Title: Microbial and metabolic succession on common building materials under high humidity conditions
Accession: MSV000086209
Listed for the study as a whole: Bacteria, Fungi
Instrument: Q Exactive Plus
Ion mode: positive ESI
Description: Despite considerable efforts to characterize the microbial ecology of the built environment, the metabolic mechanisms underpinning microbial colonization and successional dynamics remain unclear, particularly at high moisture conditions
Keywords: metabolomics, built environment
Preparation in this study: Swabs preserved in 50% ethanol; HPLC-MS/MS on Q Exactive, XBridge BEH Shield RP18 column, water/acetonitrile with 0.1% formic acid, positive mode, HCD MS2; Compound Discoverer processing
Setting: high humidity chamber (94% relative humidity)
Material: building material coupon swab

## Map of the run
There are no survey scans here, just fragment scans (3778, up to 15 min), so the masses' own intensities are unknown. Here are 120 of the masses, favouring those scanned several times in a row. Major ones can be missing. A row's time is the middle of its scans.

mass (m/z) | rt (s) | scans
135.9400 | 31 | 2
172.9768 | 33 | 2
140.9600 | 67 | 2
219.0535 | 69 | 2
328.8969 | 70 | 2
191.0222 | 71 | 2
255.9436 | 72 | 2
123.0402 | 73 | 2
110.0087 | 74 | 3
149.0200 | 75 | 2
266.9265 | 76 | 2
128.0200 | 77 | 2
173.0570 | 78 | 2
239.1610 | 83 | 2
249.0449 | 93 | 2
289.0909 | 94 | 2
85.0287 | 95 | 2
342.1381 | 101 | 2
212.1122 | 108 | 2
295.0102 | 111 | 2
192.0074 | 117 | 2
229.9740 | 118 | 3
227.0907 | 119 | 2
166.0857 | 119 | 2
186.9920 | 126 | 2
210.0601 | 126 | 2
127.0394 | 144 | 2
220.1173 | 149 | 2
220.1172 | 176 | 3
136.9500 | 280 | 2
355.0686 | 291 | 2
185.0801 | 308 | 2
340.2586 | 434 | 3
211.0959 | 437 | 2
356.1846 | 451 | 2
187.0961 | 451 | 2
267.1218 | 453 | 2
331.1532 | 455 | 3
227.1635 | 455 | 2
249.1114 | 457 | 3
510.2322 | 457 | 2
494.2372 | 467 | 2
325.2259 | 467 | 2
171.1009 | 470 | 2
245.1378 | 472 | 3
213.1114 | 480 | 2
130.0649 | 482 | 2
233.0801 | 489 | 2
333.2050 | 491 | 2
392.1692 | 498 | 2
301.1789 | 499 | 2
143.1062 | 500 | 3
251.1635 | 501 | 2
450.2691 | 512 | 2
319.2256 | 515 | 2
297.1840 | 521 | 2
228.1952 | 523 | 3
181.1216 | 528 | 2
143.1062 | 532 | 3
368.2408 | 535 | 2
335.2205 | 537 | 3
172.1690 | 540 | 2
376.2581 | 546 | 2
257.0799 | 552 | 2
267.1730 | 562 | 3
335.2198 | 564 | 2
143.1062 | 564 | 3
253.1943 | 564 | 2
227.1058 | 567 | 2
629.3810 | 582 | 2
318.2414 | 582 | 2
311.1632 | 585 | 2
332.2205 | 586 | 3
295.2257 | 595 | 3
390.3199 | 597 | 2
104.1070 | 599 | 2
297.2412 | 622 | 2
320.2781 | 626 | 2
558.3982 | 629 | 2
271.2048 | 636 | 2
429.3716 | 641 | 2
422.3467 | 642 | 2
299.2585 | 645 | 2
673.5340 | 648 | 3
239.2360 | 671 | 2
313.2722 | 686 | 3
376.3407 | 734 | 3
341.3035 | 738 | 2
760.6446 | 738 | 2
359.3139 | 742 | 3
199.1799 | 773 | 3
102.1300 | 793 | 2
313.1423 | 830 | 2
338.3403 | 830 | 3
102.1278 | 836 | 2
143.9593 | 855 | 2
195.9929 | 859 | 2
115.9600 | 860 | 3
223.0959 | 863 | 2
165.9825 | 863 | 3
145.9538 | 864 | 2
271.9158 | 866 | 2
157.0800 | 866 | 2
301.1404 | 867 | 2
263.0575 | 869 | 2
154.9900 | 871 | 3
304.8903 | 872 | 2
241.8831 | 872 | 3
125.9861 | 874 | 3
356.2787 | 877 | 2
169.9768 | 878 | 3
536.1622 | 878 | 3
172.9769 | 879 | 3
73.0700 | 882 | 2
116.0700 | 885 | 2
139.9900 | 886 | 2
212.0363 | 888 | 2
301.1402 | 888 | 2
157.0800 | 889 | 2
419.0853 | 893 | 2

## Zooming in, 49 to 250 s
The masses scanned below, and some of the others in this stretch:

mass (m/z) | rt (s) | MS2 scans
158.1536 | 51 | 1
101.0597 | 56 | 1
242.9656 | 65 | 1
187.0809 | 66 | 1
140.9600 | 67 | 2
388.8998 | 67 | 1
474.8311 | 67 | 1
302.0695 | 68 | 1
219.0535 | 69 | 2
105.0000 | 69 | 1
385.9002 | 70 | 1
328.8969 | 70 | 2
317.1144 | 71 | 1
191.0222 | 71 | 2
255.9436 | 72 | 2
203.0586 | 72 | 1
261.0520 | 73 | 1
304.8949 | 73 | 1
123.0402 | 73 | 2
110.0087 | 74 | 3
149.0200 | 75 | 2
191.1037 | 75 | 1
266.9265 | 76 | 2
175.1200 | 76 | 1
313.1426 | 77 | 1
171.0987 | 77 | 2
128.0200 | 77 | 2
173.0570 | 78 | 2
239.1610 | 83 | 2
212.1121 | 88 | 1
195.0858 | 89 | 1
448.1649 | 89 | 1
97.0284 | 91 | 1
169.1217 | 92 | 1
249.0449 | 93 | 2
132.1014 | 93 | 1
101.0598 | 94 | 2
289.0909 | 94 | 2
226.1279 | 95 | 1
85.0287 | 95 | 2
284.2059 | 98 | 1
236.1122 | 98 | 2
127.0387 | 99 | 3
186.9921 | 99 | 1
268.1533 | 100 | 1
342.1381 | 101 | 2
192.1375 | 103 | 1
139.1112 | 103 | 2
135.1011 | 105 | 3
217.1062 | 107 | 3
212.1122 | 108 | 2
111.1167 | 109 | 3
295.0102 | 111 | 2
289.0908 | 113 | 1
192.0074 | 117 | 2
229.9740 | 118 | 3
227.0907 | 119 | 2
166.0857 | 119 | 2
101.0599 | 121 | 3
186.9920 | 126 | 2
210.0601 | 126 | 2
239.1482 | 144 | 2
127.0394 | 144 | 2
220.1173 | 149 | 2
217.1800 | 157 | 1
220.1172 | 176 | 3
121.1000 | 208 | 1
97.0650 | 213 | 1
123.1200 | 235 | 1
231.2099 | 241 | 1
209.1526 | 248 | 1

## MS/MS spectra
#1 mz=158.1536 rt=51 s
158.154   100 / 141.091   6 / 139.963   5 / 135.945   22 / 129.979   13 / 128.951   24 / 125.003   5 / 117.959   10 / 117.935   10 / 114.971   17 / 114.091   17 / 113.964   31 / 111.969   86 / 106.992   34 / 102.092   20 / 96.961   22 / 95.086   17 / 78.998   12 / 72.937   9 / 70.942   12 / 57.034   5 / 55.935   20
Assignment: Ion formula probably C9H20NO+. Some main peaks are unassigned, so the spectrum may be mixed.

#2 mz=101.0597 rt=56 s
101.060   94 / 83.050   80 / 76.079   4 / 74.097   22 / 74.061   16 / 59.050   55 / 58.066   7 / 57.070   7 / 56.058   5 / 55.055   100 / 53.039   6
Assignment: Composition C5H9O2+; not identified further. May be an in-source fragment.
Assigned peaks:
  53.039 C4H5+ (loss of CH4O2)
  55.055 C4H7+ (loss of CH2O2)
  57.070 C4H9+ (loss of CO2)
  59.050 C3H7O+ (loss of C2H2O)
  83.050 C5H7O+ (loss of H2O)
  101.060 C5H9O2+ precursor

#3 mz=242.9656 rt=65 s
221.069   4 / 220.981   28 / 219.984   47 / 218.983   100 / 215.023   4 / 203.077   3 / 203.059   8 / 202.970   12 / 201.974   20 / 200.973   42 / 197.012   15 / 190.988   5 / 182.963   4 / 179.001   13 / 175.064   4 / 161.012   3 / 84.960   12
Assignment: Likely inorganic or metal-containing ion.

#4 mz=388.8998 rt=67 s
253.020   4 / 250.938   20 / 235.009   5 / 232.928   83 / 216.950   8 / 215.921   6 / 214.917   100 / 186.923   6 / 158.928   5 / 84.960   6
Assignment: Likely inorganic or metal-containing ion.

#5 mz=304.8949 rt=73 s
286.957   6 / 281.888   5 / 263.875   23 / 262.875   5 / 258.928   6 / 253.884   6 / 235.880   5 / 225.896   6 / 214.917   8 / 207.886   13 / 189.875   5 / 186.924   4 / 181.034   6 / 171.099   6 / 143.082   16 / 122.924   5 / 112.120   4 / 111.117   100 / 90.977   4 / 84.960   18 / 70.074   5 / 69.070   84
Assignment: Likely inorganic or metal-containing ion. This scan alone may not settle the call.

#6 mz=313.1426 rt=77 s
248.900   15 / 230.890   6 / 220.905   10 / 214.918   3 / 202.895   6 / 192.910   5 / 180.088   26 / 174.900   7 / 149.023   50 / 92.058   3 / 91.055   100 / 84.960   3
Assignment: [M+H]+ of C19H20O4: Benzyl butyl phthalate, CCCCOC(=O)c1ccccc1C(=O)OCc1ccccc1, or an isomer much like it.
Assigned peaks:
  91.055 C7H7+
  149.023 C8H5O3+
Candidates for C19H20O4 [M+H]+, with the chance of each:
  Benzyl butyl phthalate, CCCCOC(=O)c1ccccc1C(=O)OCc1ccccc1: 0.46
  something else: 0.54

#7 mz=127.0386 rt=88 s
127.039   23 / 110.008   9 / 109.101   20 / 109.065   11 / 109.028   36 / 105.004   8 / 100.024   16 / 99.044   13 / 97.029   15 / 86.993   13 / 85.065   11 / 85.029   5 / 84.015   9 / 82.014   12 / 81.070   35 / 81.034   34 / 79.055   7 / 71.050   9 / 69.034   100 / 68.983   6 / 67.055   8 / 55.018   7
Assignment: Composition C6H7O3+; not identified further. May be an in-source fragment.
Assigned peaks:
  55.018 C3H3O+ (loss of C3H4O2)
  69.034 C4H5O+ (loss of C2H2O2)
  71.050 C4H7O+ (loss of C2O2)
  81.034 C5H5O+ (loss of CH2O2)
  85.029 C4H5O2+ (loss of C2H2O)
  97.029 C5H5O2+ (loss of CH2O)
  99.044 C5H7O2+ (loss of CO)
  109.028 C6H5O2+ (loss of H2O)
  127.039 C6H7O3+ precursor

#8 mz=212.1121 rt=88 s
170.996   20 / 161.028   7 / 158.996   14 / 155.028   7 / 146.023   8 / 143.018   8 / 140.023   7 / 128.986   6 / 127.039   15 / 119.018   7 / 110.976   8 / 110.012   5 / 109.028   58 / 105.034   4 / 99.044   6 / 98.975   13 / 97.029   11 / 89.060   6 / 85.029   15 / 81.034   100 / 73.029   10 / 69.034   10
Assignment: [M+NH4]+ of C7H14O6; probably Quebrachitol, COC1C(O)C(O)C(O)C(O)C1O or a near isomer.
Assigned peaks:
  69.034 C4H5O+
  73.029 C3H5O2+
  81.034 C5H5O+
  85.029 C4H5O2+
  89.060 C4H9O2+
  97.029 C5H5O2+
  99.044 C5H7O2+
  109.028 C6H5O2+
  127.039 C6H7O3+
Candidates for C7H14O6 [M+NH4]+, with the chance of each:
  Quebrachitol, COC1C(O)C(O)C(O)C(O)C1O: 0.42
  something else: 0.58

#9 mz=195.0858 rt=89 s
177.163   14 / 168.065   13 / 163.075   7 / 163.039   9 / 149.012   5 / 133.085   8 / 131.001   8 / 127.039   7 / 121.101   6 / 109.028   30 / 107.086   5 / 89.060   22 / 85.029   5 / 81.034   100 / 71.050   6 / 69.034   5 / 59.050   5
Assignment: Elutes with scan 8, and the two masses fit one molecule, C7H14O6, as [M+NH4]+ there and [M+H]+ here. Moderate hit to Quebrachitol, OC1C(O)C(O)C(O)C(OC)C1O; C7H14O6 as [M+H]+. The formula is firmer than the structure.
Assigned peaks:
  69.034 C4H5O+
  71.050 C4H7O+
  81.034 C5H5O+
  85.029 C4H5O2+
  109.028 C6H5O2+
  127.039 C6H7O3+

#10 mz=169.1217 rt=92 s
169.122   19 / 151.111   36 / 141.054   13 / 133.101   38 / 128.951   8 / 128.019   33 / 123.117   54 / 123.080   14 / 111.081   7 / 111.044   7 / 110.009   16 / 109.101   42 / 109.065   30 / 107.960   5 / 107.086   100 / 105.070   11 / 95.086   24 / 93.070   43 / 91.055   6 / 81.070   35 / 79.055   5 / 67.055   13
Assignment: Ion C10H17O2+, likely [M+H]+ of C10H16O2; structure open.
Assigned peaks:
  67.055 C5H7+
  79.055 C6H7+ (loss of C4H10O2)
  81.070 C6H9+ (loss of C4H8O2)
  91.055 C7H7+
  93.070 C7H9+ (loss of C3H8O2)
  95.086 C7H11+ (loss of C3H6O2)
  105.070 C8H9+
  107.086 C8H11+ (loss of C2H6O2)
  109.065 C7H9O+ (loss of C3H8O)
  109.101 C8H13+ (loss of C2H4O2)
  111.044 C6H7O2+ (loss of C4H10)
  111.081 C7H11O+ (loss of C3H6O)
  123.080 C8H11O+ (loss of C2H6O)
  123.117 C9H15+ (loss of CH2O2)
  133.101 C10H13+ (loss of 2 H2O)
  151.111 C10H15O+ (loss of H2O)
  169.122 C10H17O2+ precursor

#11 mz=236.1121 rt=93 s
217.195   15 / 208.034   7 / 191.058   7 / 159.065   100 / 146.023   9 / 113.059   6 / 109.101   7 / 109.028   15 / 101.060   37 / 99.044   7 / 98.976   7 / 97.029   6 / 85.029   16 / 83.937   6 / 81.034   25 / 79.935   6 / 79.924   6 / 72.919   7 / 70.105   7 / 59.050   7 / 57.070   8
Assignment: Composition C9H18NO6+; not identified further.
Assigned peaks:
  57.070 C4H9+
  59.050 C3H7O+
  81.034 C5H5O+
  85.029 C4H5O2+
  97.029 C5H5O2+
  99.044 C5H7O2+
  101.060 C5H9O2+
  109.028 C6H5O2+
  109.101 C8H13+
  113.059 C6H9O2+
  159.065 C7H11O4+ (loss of C2H7NO2)
Candidates for C9H14O6 [M+NH4]+, with the chance of each:
  triacetin, CC(=O)OCC(COC(C)=O)OC(C)=O: 0.29
  COC(=CC(=O)O)C(OC)C(C=O)OC (in silico): 0.03
  something else: 0.68

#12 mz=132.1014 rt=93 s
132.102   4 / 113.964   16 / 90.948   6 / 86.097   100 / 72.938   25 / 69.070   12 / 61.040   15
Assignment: Ion C6H14NO2+, likely [M+H]+ of C6H13NO2; structure open.
Assigned peaks:
  69.070 C5H9+ (loss of CH5NO2)
  86.097 C5H12N+ (loss of CH2O2)
  132.102 C6H14NO2+ precursor
Candidates for C6H13NO2 [M+H]+, with the chance of each:
  Leucine, CC(C)CC(N)C(=O)O: 0.25
  Isoleucine, CCC(C)C(N)C(=O)O: 0.11
  Norleucine, CCCCC(N)C(=O)O: 0.03
  something else: 0.61

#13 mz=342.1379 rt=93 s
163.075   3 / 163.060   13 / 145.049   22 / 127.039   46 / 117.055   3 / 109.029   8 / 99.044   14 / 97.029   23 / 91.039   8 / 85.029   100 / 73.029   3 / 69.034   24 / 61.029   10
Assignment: Ion C12H24NO10+, likely [M+NH4]+ of C12H20O10; structure open.
Assigned peaks:
  61.029 C2H5O2+
  69.034 C4H5O+
  85.029 C4H5O2+
  91.039 C3H7O3+
  97.029 C5H5O2+
  99.044 C5H7O2+
  109.029 C6H5O2+
  127.039 C6H7O3+
  145.049 C6H9O4+
  163.060 C6H11O5+
Candidates for C12H20O10 [M+NH4]+, with the chance of each:
  bis-fructose 2',1:2,1'-dianhydride, OCC1OC2(COC3(CO2)OC(CO)C(O)C3O)C(O)C1O: 0.11
  OCC1OC(O)C(O)C(O)C1OC1OC2COC(C2O)C1O: 0.10
  OCC1OC2OCC3(OCC(O)C(O)C3O)OC2C(O)C1O: 0.10
  OCC1OC2OC3C(OC(CO)C(O)C3O)OC2C(O)C1O: 0.10
  OCC1OC2OCC3(OC(CO)C(O)C3O)OC2C(O)C1O: 0.09
  something else: 0.50

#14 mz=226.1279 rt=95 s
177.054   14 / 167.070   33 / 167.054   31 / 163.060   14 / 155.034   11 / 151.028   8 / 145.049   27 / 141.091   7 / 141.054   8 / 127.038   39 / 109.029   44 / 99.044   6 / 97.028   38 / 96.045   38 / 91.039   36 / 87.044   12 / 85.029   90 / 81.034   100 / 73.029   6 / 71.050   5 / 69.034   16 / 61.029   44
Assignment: Composition C8H20NO6+; not identified further.
Assigned peaks:
  61.029 C2H5O2+
  69.034 C4H5O+
  71.050 C4H7O+
  73.029 C3H5O2+
  81.034 C5H5O+
  85.029 C4H5O2+
  87.044 C4H7O2+
  91.039 C3H7O3+
  97.028 C5H5O2+
  99.044 C5H7O2+
  109.029 C6H5O2+
  127.038 C6H7O3+
  141.054 C7H9O3+
  145.049 C6H9O4+
  163.060 C6H11O5+
  167.054 C5H11O6+ (loss of C3H9N)

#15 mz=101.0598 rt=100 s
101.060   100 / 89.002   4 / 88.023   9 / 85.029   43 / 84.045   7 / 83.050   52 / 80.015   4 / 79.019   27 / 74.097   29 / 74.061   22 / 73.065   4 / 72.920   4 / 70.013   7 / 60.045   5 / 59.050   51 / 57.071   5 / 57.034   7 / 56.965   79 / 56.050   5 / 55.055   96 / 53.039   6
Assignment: Ion C5H9O2+, likely [M+H]+ of C5H8O2; structure open.
Assigned peaks:
  53.039 C4H5+ (loss of CH4O2)
  55.055 C4H7+ (loss of CH2O2)
  57.034 C3H5O+ (loss of C2H4O)
  57.071 C4H9+ (loss of CO2)
  59.050 C3H7O+ (loss of C2H2O)
  73.065 C4H9O+ (loss of CO)
  83.050 C5H7O+ (loss of H2O)
  85.029 C4H5O2+ (loss of CH4)
  101.060 C5H9O2+ precursor
Candidates for C5H8O2 [M+H]+, with the chance of each:
  Acetylacetone, CC(=O)CC(C)=O: 0.19
  4-Oxopentanal, CC(=O)CCC=O: 0.10
  Glutaraldehyde, O=CCCCC=O: 0.09
  something else: 0.62

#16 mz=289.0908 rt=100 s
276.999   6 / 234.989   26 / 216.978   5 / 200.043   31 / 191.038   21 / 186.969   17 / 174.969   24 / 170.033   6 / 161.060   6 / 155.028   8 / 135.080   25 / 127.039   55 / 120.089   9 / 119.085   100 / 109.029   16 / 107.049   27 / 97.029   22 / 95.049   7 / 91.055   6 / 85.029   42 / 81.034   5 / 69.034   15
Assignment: Composition C12H17O8+; not identified further.
Assigned peaks:
  69.034 C4H5O+
  81.034 C5H5O+
  85.029 C4H5O2+
  91.055 C7H7+
  95.049 C6H7O+
  97.029 C5H5O2+
  107.049 C7H7O+
  109.029 C6H5O2+
  119.085 C9H11+
  127.039 C6H7O3+
  135.080 C9H11O+
  161.060 C10H9O2+

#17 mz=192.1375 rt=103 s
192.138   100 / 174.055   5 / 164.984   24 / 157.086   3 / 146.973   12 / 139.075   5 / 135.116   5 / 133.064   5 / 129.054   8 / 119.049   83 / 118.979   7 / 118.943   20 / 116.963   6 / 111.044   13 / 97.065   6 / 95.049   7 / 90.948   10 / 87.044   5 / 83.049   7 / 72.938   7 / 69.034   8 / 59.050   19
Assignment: Composition C12H18NO+; not identified further.
Assigned peaks:
  59.050 C3H7O+
  69.034 C4H5O+
  83.049 C5H7O+
  95.049 C6H7O+ (loss of C6H11N)
  97.065 C6H9O+ (loss of C6H9N)
  119.049 C8H7O+ (loss of C4H11N)
  133.064 C9H9O+ (loss of C3H9N)
  135.116 C10H15+ (loss of C2H3NO)
  192.138 C12H18NO+ precursor

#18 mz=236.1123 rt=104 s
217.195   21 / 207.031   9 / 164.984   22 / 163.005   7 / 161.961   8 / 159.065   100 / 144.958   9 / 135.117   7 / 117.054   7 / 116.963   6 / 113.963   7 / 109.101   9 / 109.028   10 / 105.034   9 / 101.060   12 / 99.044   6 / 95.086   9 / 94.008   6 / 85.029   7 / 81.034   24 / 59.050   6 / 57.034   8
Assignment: Composition C9H18NO6+; not identified further.
Assigned peaks:
  57.034 C3H5O+
  59.050 C3H7O+
  81.034 C5H5O+
  85.029 C4H5O2+
  95.086 C7H11+
  99.044 C5H7O2+
  101.060 C5H9O2+
  105.034 C7H5O+
  109.028 C6H5O2+
  109.101 C8H13+
  117.054 C5H9O3+
  159.065 C7H11O4+ (loss of C2H7NO2)
Candidates for C9H14O6 [M+NH4]+, with the chance of each:
  triacetin, CC(=O)OCC(COC(C)=O)OC(C)=O: 0.26
  something else: 0.74

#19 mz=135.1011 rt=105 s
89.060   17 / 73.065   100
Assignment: Composition C6H15O3+; not identified further.
Assigned peaks:
  73.065 C4H9O+ (loss of C2H6O2)
  89.060 C4H9O2+ (loss of C2H6O)

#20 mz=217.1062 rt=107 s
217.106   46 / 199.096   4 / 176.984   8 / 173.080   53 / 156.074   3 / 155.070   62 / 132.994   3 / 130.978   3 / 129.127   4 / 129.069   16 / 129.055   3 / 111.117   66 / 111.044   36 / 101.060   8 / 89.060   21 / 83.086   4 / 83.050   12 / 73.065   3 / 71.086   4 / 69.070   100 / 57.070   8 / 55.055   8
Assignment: Ion C10H17O5+, likely [M+H]+ of C10H16O5; structure open.
Assigned peaks:
  55.055 C4H7+
  57.070 C4H9+
  69.070 C5H9+
  83.050 C5H7O+
  89.060 C4H9O2+
  101.060 C5H9O2+
  111.044 C6H7O2+
  111.117 C8H15+
  129.127 C8H17O+ (loss of C2O4)
  155.070 C8H11O3+ (loss of C2H6O2)
  173.080 C8H13O4+ (loss of C2H4O)
  217.106 C10H17O5+ precursor

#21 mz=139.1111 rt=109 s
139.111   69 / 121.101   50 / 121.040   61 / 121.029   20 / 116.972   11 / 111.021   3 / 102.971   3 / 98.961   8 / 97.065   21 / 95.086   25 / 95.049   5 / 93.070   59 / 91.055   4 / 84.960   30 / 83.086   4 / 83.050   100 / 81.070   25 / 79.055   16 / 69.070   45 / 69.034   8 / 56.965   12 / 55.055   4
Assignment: Composition C9H15O+; not identified further.
Assigned peaks:
  69.034 C4H5O+ (loss of C5H10)
  69.070 C5H9+ (loss of C4H6O)
  79.055 C6H7+ (loss of C3H8O)
  81.070 C6H9+ (loss of C3H6O)
  83.050 C5H7O+ (loss of C4H8)
  93.070 C7H9+ (loss of C2H6O)
  95.049 C6H7O+ (loss of C3H8)
  95.086 C7H11+ (loss of C2H4O)
  97.065 C6H9O+ (loss of C3H6)
  121.101 C9H13+ (loss of H2O)
  139.111 C9H15O+ precursor

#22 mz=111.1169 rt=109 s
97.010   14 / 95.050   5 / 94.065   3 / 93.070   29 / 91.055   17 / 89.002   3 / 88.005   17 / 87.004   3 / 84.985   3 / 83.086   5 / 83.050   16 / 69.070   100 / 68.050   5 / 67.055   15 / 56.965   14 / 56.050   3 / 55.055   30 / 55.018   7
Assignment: Composition C8H15+; not identified further.
Assigned peaks:
  55.055 C4H7+ (loss of C4H8)
  67.055 C5H7+ (loss of C3H8)
  69.070 C5H9+ (loss of C3H6)
  83.086 C6H11+ (loss of C2H4)

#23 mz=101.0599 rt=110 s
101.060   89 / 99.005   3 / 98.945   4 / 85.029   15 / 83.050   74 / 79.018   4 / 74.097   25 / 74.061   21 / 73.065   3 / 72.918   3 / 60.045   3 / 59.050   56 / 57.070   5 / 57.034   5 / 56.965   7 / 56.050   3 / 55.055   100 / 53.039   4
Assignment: Ion C5H9O2+, likely [M+H]+ of C5H8O2; structure open.
Assigned peaks:
  53.039 C4H5+ (loss of CH4O2)
  55.055 C4H7+ (loss of CH2O2)
  57.034 C3H5O+ (loss of C2H4O)
  57.070 C4H9+ (loss of CO2)
  59.050 C3H7O+ (loss of C2H2O)
  83.050 C5H7O+ (loss of H2O)
  85.029 C4H5O2+ (loss of CH4)
  101.060 C5H9O2+ precursor
Candidates for C5H8O2 [M+H]+, with the chance of each:
  Acetylacetone, CC(=O)CC(C)=O: 0.35
  4-Oxopentanal, CC(=O)CCC=O: 0.10
  Glutaraldehyde, O=CCCCC=O: 0.09
  something else: 0.46

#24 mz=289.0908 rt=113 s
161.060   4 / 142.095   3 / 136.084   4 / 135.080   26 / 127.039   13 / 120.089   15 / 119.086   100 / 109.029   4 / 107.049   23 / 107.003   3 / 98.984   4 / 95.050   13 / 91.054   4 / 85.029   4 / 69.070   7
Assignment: Ion C12H17O8+, likely [M+H]+ of C12H16O8; structure open.
Assigned peaks:
  69.070 C5H9+
  85.029 C4H5O2+
  91.054 C7H7+
  95.050 C6H7O+
  107.049 C7H7O+
  119.086 C9H11+
  127.039 C6H7O3+
  135.080 C9H11O+

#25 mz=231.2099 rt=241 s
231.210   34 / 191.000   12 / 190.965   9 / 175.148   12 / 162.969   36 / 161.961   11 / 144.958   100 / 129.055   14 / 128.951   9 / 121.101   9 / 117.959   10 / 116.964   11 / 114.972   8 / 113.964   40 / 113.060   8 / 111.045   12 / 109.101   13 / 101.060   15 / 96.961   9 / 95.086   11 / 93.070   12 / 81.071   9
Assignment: Ion formula probably C17H27+. The call may need more than this one scan. Some main peaks are unassigned, so the spectrum may be mixed.

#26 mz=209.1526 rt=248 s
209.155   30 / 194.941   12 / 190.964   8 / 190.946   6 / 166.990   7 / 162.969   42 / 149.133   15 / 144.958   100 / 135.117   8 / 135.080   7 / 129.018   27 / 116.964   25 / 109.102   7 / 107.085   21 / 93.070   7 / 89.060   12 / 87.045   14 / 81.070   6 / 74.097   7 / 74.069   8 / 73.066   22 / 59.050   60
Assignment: Ion formula probably C13H21O2+. Some main peaks are unassigned, so the spectrum may be mixed.

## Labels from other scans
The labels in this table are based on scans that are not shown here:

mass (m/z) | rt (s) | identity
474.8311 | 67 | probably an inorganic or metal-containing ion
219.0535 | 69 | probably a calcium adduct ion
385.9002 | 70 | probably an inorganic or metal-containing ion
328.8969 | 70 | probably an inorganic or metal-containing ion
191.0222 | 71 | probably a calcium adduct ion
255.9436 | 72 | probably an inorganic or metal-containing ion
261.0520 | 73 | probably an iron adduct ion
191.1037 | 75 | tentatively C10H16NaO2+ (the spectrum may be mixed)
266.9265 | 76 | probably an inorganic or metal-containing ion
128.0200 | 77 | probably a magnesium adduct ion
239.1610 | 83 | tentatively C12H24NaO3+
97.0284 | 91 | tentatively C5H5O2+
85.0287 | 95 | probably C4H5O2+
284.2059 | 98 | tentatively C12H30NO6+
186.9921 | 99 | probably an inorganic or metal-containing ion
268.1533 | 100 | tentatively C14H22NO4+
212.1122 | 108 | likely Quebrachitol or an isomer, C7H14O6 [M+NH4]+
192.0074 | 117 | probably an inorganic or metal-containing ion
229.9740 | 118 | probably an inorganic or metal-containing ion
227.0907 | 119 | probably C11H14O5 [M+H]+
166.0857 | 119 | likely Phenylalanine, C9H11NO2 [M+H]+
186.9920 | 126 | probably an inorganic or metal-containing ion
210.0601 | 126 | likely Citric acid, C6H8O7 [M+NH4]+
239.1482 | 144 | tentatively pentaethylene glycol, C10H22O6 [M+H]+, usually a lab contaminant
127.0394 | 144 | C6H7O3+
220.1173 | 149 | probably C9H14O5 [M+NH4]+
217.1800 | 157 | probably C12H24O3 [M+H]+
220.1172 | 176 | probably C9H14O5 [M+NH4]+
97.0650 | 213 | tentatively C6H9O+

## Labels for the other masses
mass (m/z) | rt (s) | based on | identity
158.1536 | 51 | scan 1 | tentatively C9H20NO+ (the spectrum may be mixed)
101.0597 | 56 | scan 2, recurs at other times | C5H9O2+ (perhaps background, or a peak's tail)
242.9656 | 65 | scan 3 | probably an inorganic or metal-containing ion
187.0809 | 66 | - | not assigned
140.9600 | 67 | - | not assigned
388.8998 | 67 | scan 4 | probably an inorganic or metal-containing ion
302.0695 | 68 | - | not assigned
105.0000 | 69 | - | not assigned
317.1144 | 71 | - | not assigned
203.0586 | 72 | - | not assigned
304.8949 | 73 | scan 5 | probably an inorganic or metal-containing ion
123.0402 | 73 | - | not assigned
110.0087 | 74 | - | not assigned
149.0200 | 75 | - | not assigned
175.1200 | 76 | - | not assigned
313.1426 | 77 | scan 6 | Benzyl butyl phthalate or an isomer, C19H20O4 [M+H]+, usually a lab contaminant
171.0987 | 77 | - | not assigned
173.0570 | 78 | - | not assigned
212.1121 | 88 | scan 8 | likely Quebrachitol or an isomer, C7H14O6 [M+NH4]+
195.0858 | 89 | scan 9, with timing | probably [M+H]+ of the molecule that gives 212.1121 (likely Quebrachitol or an isomer)
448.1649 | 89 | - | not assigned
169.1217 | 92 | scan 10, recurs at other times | probably C10H16O2 [M+H]+ (perhaps background, or a peak's tail)
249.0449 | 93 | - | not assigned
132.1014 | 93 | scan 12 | probably C6H13NO2 [M+H]+
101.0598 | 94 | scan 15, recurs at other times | probably C5H8O2 [M+H]+ (perhaps background, or a peak's tail)
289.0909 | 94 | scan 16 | C12H17O8+
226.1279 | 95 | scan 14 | C8H20NO6+
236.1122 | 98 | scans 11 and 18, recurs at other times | C9H18NO6+ (perhaps background, or a peak's tail)
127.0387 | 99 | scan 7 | C6H7O3+
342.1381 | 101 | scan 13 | probably C12H20O10 [M+NH4]+
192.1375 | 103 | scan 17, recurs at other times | C12H18NO+ (perhaps background, or a peak's tail)
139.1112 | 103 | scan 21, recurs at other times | C9H15O+ (perhaps background, or a peak's tail)
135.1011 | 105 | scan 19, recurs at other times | C6H15O3+ (perhaps background, or a peak's tail)
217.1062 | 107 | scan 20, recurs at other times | probably C10H16O5 [M+H]+ (perhaps background, or a peak's tail)
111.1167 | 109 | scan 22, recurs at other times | C8H15+ (perhaps background, or a peak's tail)
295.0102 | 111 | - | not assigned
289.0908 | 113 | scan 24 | probably C12H16O8 [M+H]+
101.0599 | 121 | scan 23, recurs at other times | probably C5H8O2 [M+H]+ (perhaps background, or a peak's tail)
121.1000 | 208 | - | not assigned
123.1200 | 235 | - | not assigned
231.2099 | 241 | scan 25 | tentatively C17H27+ (the spectrum may be mixed)
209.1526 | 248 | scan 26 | tentatively C13H21O2+ (the spectrum may be mixed)

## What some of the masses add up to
- At 88 s, 2 masses probably come from one molecule, likely Quebrachitol or an isomer (C7H14O6): 212.1121 [M+NH4]+ and 195.0858 [M+H]+.